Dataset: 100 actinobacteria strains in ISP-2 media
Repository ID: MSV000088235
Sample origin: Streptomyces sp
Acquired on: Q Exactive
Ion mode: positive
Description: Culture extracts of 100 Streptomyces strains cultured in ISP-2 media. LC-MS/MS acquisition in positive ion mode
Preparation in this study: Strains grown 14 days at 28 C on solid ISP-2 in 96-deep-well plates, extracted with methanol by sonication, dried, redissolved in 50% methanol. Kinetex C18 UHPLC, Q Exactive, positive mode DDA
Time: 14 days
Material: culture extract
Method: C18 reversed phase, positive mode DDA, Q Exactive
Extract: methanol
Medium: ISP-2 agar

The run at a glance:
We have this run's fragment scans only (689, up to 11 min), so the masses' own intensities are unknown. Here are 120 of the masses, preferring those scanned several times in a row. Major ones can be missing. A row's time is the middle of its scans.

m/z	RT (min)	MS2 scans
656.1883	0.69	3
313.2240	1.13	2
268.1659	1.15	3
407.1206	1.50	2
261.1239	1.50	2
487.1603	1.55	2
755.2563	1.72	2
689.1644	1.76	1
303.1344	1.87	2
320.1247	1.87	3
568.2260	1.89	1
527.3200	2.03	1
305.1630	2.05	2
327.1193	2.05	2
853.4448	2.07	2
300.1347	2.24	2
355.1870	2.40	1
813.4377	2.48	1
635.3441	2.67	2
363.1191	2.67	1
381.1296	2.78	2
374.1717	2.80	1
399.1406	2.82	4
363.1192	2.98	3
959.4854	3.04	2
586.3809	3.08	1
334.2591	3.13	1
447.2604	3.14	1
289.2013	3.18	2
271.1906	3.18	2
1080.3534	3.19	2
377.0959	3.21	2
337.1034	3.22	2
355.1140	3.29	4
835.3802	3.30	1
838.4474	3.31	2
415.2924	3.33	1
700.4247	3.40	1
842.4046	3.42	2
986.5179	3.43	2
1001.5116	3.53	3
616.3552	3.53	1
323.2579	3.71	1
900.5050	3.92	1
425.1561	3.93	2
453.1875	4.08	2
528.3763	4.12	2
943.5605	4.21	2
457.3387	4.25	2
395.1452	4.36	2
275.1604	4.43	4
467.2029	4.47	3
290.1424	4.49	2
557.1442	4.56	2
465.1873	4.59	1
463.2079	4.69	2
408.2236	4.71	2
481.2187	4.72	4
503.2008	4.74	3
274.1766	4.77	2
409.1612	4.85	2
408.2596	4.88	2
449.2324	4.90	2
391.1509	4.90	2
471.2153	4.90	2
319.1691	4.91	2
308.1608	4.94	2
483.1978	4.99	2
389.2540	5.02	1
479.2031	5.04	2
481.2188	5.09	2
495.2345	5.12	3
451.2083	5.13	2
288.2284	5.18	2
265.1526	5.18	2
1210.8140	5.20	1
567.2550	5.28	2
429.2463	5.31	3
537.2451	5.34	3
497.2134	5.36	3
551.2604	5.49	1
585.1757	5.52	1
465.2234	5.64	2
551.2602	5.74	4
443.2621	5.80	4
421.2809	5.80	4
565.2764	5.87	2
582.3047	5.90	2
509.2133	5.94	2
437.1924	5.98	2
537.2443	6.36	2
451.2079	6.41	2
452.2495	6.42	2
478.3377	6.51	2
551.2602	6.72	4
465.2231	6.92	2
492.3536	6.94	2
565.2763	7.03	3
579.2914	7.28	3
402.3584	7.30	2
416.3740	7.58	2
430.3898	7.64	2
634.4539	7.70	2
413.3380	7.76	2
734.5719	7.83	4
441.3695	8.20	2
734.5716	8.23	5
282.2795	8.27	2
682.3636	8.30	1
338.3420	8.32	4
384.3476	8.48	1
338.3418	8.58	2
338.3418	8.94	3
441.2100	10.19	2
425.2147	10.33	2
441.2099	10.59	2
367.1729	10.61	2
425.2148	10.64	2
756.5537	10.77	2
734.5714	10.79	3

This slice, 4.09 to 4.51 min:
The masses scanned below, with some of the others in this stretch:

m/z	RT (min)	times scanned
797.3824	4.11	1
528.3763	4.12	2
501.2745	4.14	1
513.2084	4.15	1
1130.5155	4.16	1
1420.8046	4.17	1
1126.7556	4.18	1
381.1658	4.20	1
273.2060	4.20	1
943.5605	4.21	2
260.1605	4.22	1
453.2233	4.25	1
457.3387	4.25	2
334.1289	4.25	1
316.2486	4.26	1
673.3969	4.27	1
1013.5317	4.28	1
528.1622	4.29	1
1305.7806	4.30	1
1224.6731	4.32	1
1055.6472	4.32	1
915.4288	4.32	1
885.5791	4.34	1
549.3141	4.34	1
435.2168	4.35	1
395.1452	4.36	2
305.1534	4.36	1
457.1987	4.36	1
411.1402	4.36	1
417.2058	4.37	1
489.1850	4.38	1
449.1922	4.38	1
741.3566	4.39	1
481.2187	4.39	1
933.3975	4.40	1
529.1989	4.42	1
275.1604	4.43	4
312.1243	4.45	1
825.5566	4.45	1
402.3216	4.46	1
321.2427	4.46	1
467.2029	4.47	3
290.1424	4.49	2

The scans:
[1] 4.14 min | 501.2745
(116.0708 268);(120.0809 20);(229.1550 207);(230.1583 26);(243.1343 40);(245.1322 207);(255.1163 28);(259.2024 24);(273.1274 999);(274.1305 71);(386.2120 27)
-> Tentative formulas, best first: C31H37N2O4+ 0.45. Low-mass fragments fit 116.0708 C5H10NO2+.

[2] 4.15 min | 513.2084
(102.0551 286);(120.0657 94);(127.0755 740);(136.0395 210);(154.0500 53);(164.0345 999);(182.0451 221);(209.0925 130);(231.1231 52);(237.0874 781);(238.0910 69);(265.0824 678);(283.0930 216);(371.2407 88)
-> Tentative formulas, best first: C23H33N2O11+ 0.30. Low-mass fragments fit 154.0500 C7H8NO3+, 127.0755 C7H11O2+, 120.0657 C4H10NO3+, 102.0551 C4H8NO2+.

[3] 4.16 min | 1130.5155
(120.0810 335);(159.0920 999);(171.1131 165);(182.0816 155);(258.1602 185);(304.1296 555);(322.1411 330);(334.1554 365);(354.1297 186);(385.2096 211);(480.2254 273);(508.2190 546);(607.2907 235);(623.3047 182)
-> Low-mass fragments fit 159.0920 C10H11N2+, 120.0810 C8H10N+. Possible markers: 159.0920 (tryptophan immonium), 120.0810 (phenylalanine immonium).

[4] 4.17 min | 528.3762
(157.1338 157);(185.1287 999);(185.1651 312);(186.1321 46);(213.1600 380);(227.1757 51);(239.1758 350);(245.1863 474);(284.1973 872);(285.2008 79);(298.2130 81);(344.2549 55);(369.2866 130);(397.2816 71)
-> Ion C26H50N5O6+, likely [M+H]+ of C26H49N5O6; structure open.
Assigned peaks: 157.1338 C8H17N2O+; 185.1287 C9H17N2O2+; 185.1651 C10H21N2O+; 213.1600 C11H21N2O2+; 227.1757 C12H23N2O2+; 239.1758 C13H23N2O2+; 245.1863 C12H25N2O3+; 284.1973 C14H26N3O3+; 298.2130 C15H28N3O3+; 344.2549 C17H34N3O4+; 369.2866 C19H37N4O3+; 397.2816 C20H37N4O4+

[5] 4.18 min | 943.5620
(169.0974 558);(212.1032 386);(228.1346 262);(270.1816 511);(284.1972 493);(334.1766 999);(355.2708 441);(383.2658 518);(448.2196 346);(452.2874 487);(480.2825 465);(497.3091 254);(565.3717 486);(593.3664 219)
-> Unknown.

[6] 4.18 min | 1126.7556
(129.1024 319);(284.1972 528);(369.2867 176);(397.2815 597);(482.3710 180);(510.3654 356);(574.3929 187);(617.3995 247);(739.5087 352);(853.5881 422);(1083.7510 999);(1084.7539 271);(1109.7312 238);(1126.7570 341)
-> Losses from the precursor: NH3 to 1109.7312, HNCO to 1083.7510. Low-mass fragments fit 129.1024 C6H13N2O+.

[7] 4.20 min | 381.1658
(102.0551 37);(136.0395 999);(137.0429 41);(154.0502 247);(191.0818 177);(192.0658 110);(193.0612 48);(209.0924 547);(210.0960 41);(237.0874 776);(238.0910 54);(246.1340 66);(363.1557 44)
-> Ion formula probably C18H25N2O7+.
Assigned peaks: 136.0395 C7H6NO2+; 154.0502 C7H8NO3+; 191.0818 C10H11N2O2+; 192.0658 C10H10NO3+; 193.0612 C9H9N2O3+; 209.0924 C10H13N2O3+; 237.0874 C11H13N2O4+; 246.1340 C11H20NO5+; 363.1557 C18H23N2O6+ (H2O lost)

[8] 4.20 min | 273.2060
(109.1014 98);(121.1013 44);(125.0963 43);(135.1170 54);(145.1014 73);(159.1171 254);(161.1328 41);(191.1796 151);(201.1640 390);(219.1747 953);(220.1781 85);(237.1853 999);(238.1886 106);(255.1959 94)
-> Ion C15H29O4+, likely [M+H]+ of C15H28O4; structure open.
Assigned peaks: 109.1014 C8H13+; 121.1013 C9H13+; 125.0963 C8H13O+; 135.1170 C10H15+; 145.1014 C11H13+; 159.1171 C12H15+; 161.1328 C12H17+; 191.1796 C14H23+; 201.1640 C15H21+; 219.1747 C15H23O+ (3 H2O lost); 237.1853 C15H25O2+ (2 H2O lost); 255.1959 C15H27O3+ (H2O lost)

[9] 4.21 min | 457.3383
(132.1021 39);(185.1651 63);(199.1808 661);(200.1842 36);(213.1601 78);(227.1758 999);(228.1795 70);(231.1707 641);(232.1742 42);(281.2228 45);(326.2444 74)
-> Ion C23H45N4O5+, likely [M+H]+ of C23H44N4O5; structure open.
Assigned peaks: 185.1651 C10H21N2O+; 199.1808 C11H23N2O+; 213.1601 C11H21N2O2+; 227.1758 C12H23N2O2+; 231.1707 C11H23N2O3+; 281.2228 C16H29N2O2+; 326.2444 C17H32N3O3+

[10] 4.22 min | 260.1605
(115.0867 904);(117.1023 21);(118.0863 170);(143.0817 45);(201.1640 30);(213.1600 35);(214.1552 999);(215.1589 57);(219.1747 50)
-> Ion C11H22N3O4+, likely [M+H]+ of C11H21N3O4; structure open. Class: Carboxylic acids and derivatives.
Ranked candidates for C11H21N3O4 [M+H]+: Ala-Ala-Val, CC(N)C(=O)NC(C)C(=O)NC(C(=O)O)C(C)C (0.14); none of these (0.86)
Assigned peaks: 115.0867 C5H11N2O+; 118.0863 C5H12NO2+; 143.0817 C6H11N2O2+; 214.1552 C10H20N3O2+ (CH2O2 lost)

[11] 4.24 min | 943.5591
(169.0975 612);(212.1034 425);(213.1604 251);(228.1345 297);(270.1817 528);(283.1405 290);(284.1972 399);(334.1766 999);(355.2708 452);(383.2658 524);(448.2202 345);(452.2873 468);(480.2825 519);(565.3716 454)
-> Unassigned.

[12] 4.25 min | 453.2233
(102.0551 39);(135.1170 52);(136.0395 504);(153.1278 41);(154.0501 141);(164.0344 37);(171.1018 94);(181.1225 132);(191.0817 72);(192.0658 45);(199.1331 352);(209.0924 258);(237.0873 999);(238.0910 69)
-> Ion formula probably C21H30N6NaO4+. This ion alone may not settle the call.
Assigned peaks: 135.1170 C10H15+; 136.0395 C7H6NO2+; 153.1278 C10H17O+; 154.0501 C7H8NO3+; 171.1018 C9H15O3+; 181.1225 C11H17O2+; 191.0817 C10H11N2O2+; 192.0658 C10H10NO3+; 199.1331 C11H19O3+; 209.0924 C10H13N2O3+

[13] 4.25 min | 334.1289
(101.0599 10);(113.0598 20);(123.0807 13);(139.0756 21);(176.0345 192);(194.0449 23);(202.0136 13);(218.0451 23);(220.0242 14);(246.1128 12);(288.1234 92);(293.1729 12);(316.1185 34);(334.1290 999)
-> Ion C17H20NO6+, likely [M+H]+ of C17H19NO6; structure open.
Assigned peaks: 101.0599 C5H9O2+; 113.0598 C6H9O2+; 123.0807 C8H11O+; 139.0756 C8H11O2+; 176.0345 C9H6NO3+; 194.0449 C9H8NO4+; 218.0451 C11H8NO4+; 220.0242 C10H6NO5+; 246.1128 C14H16NO3+ (C3H4O3 lost); 288.1234 C16H18NO4+ (CH2O2 lost); 316.1185 C17H18NO5+ (H2O lost); 334.1290 C17H20NO6+ (precursor)

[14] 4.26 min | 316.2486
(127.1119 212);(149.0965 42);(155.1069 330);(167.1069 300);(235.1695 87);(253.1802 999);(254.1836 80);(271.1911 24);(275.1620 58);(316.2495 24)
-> Ion C17H34NO4+, likely [M+NH4]+ of C17H30O4; structure open.
Assigned peaks: 127.1119 C8H15O+; 149.0965 C10H13O+; 155.1069 C9H15O2+; 167.1069 C10H15O2+; 235.1695 C15H23O2+; 253.1802 C15H25O3+; 316.2495 C17H34NO4+ (precursor)

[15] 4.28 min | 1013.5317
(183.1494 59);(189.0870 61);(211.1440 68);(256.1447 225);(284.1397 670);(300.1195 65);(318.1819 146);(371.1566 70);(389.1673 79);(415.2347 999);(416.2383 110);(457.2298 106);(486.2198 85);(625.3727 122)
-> Ion formula probably C48H73N10O14+. This ion alone may not settle the call.
Assigned peaks: 183.1494 C10H19N2O+; 189.0870 C7H13N2O4+; 211.1440 C11H19N2O2+; 256.1447 C15H18N3O+; 284.1397 C16H18N3O2+; 318.1819 C17H24N3O3+

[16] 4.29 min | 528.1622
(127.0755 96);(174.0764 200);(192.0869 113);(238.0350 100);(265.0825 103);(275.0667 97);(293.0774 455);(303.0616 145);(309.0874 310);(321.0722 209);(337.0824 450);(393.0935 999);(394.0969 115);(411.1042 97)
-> Ion formula probably C28H27NNaO8+. This ion alone may not settle the call.
Assigned peaks: 127.0755 C7H11O2+; 174.0764 C7H12NO4+; 192.0869 C7H14NO5+; 238.0350 C10H8NO6+; 265.0825 C15H14NaO3+; 275.0667 C16H12NaO3+; 293.0774 C16H14NaO4+; 303.0616 C17H12NaO4+; 309.0874 C20H14NaO2+; 321.0722 C17H14NaO5+; 337.0824 C21H14NaO3+; 393.0935 C20H18NaO7+; 411.1042 C20H20NaO8+

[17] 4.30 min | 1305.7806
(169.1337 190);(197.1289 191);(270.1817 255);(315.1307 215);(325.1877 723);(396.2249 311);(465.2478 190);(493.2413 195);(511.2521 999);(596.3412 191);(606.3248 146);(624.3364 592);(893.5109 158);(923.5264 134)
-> Low-mass fragments fit 169.1337 C9H17N2O+.

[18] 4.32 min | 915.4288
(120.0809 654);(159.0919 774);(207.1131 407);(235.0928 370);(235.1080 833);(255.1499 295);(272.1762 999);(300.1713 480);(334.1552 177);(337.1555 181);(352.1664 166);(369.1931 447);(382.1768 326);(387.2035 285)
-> Low-mass fragments fit 159.0919 C10H11N2+, 120.0809 C8H10N+. Possible markers: 159.0919 (tryptophan immonium), 120.0809 (phenylalanine immonium).

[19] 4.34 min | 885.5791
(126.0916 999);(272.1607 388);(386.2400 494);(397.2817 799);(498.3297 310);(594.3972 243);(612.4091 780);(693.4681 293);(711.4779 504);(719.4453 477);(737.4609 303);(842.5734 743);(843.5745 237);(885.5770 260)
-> Losses from the precursor: HNCO to 842.5734. Low-mass fragments fit 126.0916 C7H12NO+.

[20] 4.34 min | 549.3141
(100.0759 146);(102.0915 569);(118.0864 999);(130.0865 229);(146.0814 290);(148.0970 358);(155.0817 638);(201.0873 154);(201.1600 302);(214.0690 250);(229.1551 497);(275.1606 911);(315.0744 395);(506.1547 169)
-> Possibly a dimer of the ion at 275.1606. Low-mass fragments fit 155.0817 C7H11N2O2+, 148.0970 C6H14NO3+, 146.0814 C6H12NO3+, 130.0865 C6H12NO2+, 118.0864 C5H12NO2+, 102.0915 C5H12NO+, 100.0759 C5H10NO+.

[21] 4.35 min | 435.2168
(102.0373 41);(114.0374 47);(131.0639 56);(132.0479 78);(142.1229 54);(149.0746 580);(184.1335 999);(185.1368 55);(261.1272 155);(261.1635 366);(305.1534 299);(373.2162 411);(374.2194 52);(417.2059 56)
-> Tentative formulas, best first: C19H35N2O7S+ 0.08. Low-mass fragments fit 142.1229 C8H16NO+.

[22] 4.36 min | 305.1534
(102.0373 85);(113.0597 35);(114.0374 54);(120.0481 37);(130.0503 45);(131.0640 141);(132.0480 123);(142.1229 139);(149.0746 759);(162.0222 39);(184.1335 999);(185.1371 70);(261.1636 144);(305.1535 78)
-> Tentative formulas, best first: C13H25N2O4S+ 0.82. If right, neutral C13H24N2O4S, [M+H]+. Under C13H25N2O4S+: assigned product ions: 261.1636 C12H25N2O2S+, 184.1335 C10H18NO2+, 149.0746 C5H13N2OS+, 142.1229 C8H16NO+, 132.0480 C5H10NOS+, 131.0640 C5H11N2S+, 130.0503 C5H8NO3+, 114.0374 C5H8NS+, 102.0373 C4H8NS+. Losses from the precursor: CO2 to 261.1636.

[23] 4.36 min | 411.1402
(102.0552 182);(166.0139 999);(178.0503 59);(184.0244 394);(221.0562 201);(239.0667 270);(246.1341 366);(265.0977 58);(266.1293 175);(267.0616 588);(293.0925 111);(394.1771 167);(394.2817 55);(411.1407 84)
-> Tentative formulas, best first: C18H23N2O9+ 0.80. If right, neutral C18H22N2O9, [M+H]+. Under C18H23N2O9+: fragment formulas: 293.0925 C17H13N2O3+, 267.0616 C11H11N2O6+, 265.0977 C16H13N2O2+, 239.0667 C10H11N2O5+, 221.0562 C10H9N2O4+, 184.0244 C7H6NO5+, 178.0503 C9H8NO3+, 166.0139 C7H4NO4+, 102.0552 C4H8NO2+.

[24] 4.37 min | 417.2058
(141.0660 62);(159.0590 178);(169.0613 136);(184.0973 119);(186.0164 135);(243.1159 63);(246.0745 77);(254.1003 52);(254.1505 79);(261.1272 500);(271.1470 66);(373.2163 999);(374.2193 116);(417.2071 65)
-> Tentative formulas, best first: C19H33N2O6S+ 0.24. Losses from the precursor: CO2 to 373.2163. Low-mass fragments fit 141.0660 C6H9N2O2+.

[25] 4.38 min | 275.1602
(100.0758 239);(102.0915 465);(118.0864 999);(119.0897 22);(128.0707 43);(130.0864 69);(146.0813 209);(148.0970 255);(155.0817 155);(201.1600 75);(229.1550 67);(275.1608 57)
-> The ion is C12H23N2O5+. Class: Carboxylic acids and derivatives.
Assigned peaks: 100.0758 C5H10NO+; 102.0915 C5H12NO+; 118.0864 C5H12NO2+; 128.0707 C6H10NO2+; 130.0864 C6H12NO2+; 146.0813 C6H12NO3+; 148.0970 C6H14NO3+; 155.0817 C7H11N2O2+; 201.1600 C10H21N2O2+ (C2H2O3 lost); 229.1550 C11H21N2O3+ (CH2O2 lost); 275.1608 C12H23N2O5+ (precursor)

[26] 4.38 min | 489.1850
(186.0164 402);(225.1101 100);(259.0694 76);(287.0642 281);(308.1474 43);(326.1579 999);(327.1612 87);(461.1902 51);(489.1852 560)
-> Level 3: related to the [M+Na]+ ion of 2-ethyl-4-[(Z)-2-[(3-formamido-2-hydroxybenzoyl)amino]but-2-enoyl]oxy-3-(2-methylbutanoyloxy)pentanoic acid, CCC(=NC(=O)c1cccc(NC=O)c1O)C(=O)OC(C)C(OC(=O)C(C)CC)C(CC)C(=O)O, with -C2H2 (-26.0157 Da). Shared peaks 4, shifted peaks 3. That gives C22H30N2O9 ([M+Na]+). The link is tentative.
Assigned peaks: 186.0164 C8H5NNaO3+; 225.1101 C10H18NaO4+; 287.0642 C12H12N2NaO5+; 326.1579 C14H25NNaO6+; 489.1852 C22H30N2NaO9+ (precursor)

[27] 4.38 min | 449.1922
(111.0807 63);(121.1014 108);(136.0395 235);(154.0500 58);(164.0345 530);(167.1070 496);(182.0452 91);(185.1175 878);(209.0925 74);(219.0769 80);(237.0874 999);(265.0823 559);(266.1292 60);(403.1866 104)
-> Ion C22H29N2O8+, likely [M+H]+ of C22H28N2O8; structure open. Class: Benzene and substituted derivatives.
Assigned peaks: 111.0807 C7H11O+; 121.1014 C9H13+; 136.0395 C7H6NO2+; 154.0500 C7H8NO3+; 164.0345 C8H6NO3+; 167.1070 C10H15O2+; 182.0452 C8H8NO4+; 185.1175 C10H17O3+; 209.0925 C10H13N2O3+; 219.0769 C11H11N2O3+; 237.0874 C11H13N2O4+; 265.0823 C12H13N2O5+; 403.1866 C21H27N2O6+ (CH2O2 lost)

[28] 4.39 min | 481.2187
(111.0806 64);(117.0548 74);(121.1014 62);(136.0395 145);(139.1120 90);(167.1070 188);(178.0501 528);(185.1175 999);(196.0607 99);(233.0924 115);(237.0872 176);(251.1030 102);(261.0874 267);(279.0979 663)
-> Ion C23H33N2O9+, likely [M+H]+ of C23H32N2O9; structure open. This scan alone may not settle the call.
Assigned peaks: 111.0806 C7H11O+; 117.0548 C5H9O3+; 121.1014 C9H13+; 136.0395 C7H6NO2+; 139.1120 C9H15O+; 167.1070 C10H15O2+; 178.0501 C9H8NO3+; 185.1175 C10H17O3+; 196.0607 C9H10NO4+; 233.0924 C12H13N2O3+; 237.0872 C11H13N2O4+; 251.1030 C12H15N2O4+; 261.0874 C13H13N2O4+; 279.0979 C13H15N2O5+

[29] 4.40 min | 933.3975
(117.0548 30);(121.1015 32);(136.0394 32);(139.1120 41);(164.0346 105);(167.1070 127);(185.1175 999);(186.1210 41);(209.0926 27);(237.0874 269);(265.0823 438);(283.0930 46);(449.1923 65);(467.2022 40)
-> Ion C44H61N4O18+, likely [2M+H]+ of C22H30N2O9; structure open. Class: Benzene and substituted derivatives. This ion alone may not settle the call.
Assigned peaks: 139.1120 C9H15O+; 164.0346 C8H6NO3+; 167.1070 C10H15O2+; 185.1175 C10H17O3+; 237.0874 C11H13N2O4+; 265.0823 C12H13N2O5+; 283.0930 C12H15N2O6+

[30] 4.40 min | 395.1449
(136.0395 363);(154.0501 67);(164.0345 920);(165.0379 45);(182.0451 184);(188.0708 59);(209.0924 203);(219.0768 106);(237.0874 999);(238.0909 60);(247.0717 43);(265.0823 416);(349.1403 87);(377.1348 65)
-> Ion C18H23N2O8+, likely [M+H]+ of C18H22N2O8; structure open. Class: Benzene and substituted derivatives.
Ranked candidates for C18H22N2O8 [M+H]+: CC1OC(=O)C(C)C(O)C(C)OC(=O)C1NC(=O)c1cccc(NC=O)c1O (0.48); CCC1C(=O)OC(C)C(NC(=O)c2cccc(NC=O)c2O)C(=O)OCC1O (in silico) (0.04); none of these (0.48)
Assigned peaks: 136.0395 C7H6NO2+; 154.0501 C7H8NO3+; 164.0345 C8H6NO3+; 182.0451 C8H8NO4+; 188.0708 C11H10NO2+; 209.0924 C10H13N2O3+; 219.0768 C11H11N2O3+; 237.0874 C11H13N2O4+; 247.0717 C12H11N2O4+; 265.0823 C12H13N2O5+; 349.1403 C17H21N2O6+ (CH2O2 lost); 377.1348 C18H21N2O7+ (H2O lost)

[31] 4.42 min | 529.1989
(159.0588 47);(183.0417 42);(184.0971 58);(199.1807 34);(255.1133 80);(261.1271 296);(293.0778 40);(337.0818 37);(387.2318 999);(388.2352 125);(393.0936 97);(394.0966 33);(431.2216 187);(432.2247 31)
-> Tentative formulas, best first: C20H38N2O10PS+ 0.19. Losses from the precursor: H3PO4 to 431.2216.

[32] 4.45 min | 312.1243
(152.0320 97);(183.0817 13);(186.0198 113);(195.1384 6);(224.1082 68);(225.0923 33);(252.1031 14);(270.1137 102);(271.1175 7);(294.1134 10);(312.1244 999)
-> Tentative formulas, best first: C13H23NNaO4S+ 0.14. Losses from the precursor: C2H2O to 270.1137, C2H4O2 to 252.1031, C5H7NO3 to 183.0817.

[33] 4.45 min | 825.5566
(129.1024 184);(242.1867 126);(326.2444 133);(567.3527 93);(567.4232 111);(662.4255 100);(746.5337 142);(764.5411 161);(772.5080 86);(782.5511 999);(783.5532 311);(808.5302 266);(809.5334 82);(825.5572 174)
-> Losses from the precursor: NH3 to 808.5302, HNCO to 782.5511. Low-mass fragments fit 129.1024 C6H13N2O+.

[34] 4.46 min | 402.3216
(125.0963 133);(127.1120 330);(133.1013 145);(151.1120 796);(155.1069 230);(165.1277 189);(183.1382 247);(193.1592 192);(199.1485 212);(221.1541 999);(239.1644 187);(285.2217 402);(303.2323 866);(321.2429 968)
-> Tentative formulas, best first: C22H44NO5+ 0.80. Under C22H44NO5+: peaks explained: 321.2429 C20H33O3+, 303.2323 C20H31O2+, 285.2217 C20H29O+, 221.1541 C14H21O2+, 199.1485 C15H19+, 193.1592 C13H21O+, 183.1382 C11H19O2+, 165.1277 C11H17O+, 155.1069 C9H15O2+, 151.1120 C10H15O+, 133.1013 C10H13+, 127.1120 C8H15O+, 125.0963 C8H13O+.

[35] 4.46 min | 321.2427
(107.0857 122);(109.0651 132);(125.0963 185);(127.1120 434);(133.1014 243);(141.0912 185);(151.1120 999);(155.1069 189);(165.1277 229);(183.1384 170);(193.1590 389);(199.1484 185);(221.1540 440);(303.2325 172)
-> The ion is C20H33O3+.
Assigned peaks: 107.0857 C8H11+; 109.0651 C7H9O+; 125.0963 C8H13O+; 127.1120 C8H15O+; 133.1014 C10H13+; 141.0912 C8H13O2+; 151.1120 C10H15O+; 155.1069 C9H15O2+; 165.1277 C11H17O+; 183.1384 C11H19O2+; 193.1590 C13H21O+; 221.1540 C14H21O2+; 303.2325 C20H31O2+ (H2O lost)

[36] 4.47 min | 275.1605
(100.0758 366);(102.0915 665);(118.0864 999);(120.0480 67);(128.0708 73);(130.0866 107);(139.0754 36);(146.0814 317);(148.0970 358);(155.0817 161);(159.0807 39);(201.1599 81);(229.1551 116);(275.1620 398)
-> Ion C12H23N2O5+, likely [M+H]+ of C12H22N2O5; structure open. Class: Carboxylic acids and derivatives.
Assigned peaks: 100.0758 C5H10NO+; 102.0915 C5H12NO+; 118.0864 C5H12NO2+; 128.0708 C6H10NO2+; 130.0866 C6H12NO2+; 146.0814 C6H12NO3+; 148.0970 C6H14NO3+; 155.0817 C7H11N2O2+; 201.1599 C10H21N2O2+ (C2H2O3 lost); 229.1551 C11H21N2O3+ (CH2O2 lost); 275.1620 C12H23N2O5+ (precursor)

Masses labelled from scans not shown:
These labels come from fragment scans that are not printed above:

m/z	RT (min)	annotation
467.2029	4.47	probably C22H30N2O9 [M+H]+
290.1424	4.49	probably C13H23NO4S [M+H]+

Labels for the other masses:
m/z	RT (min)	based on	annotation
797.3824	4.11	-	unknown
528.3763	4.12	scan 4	probably C26H49N5O6 [M+H]+
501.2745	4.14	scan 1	unknown
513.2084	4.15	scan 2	unknown
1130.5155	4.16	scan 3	unknown
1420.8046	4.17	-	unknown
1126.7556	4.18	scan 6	unknown
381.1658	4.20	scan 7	tentatively C18H25N2O7+
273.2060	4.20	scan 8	probably C15H28O4 [M+H]+
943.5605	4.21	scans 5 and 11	unknown
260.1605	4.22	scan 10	probably C11H21N3O4 [M+H]+
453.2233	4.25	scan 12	tentatively C21H30N6NaO4+
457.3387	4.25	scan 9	probably C23H44N4O5 [M+H]+
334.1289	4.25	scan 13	probably C17H19NO6 [M+H]+
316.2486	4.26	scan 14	probably C17H30O4 [M+NH4]+
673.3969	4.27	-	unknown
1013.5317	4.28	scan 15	tentatively C48H73N10O14+
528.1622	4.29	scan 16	tentatively C28H27NNaO8+
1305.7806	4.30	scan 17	unknown
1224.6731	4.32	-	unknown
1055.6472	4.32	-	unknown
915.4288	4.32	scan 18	unknown
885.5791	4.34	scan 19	unknown
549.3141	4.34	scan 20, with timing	probably [2M+H]+ of the molecule that gives 275.1604 (C12H22N2O5)
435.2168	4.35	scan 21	unknown
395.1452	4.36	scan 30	probably C18H22N2O8 [M+H]+
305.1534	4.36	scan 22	unknown
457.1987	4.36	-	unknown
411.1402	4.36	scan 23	unknown
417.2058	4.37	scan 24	unknown
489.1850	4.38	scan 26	probably C22H30N2O9 [M+Na]+
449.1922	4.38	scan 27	probably C22H28N2O8 [M+H]+
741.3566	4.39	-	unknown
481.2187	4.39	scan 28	probably C23H32N2O9 [M+H]+
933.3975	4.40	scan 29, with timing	probably [2M+H]+ of the molecule that gives 467.2029 (C22H30N2O9)
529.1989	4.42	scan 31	unknown
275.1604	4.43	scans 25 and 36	probably C12H22N2O5 [M+H]+
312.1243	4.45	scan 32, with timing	probably [M+Na]+ of the molecule that gives 290.1424 (C13H23NO4S)
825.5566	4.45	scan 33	unknown
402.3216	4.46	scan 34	unknown
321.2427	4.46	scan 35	C20H33O3+

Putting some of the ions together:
- At 4.43 min, 2 masses probably come from one molecule, C12H22N2O5: 275.1604 [M+H]+ and 549.3141 [2M+H]+.
- At 4.47 min, 2 masses probably come from one molecule, C22H30N2O9: 467.2029 [M+H]+ and 933.3975 [2M+H]+.
- At 4.49 min, 2 masses probably come from one molecule, C13H23NO4S: 290.1424 [M+H]+ and 312.1243 [M+Na]+.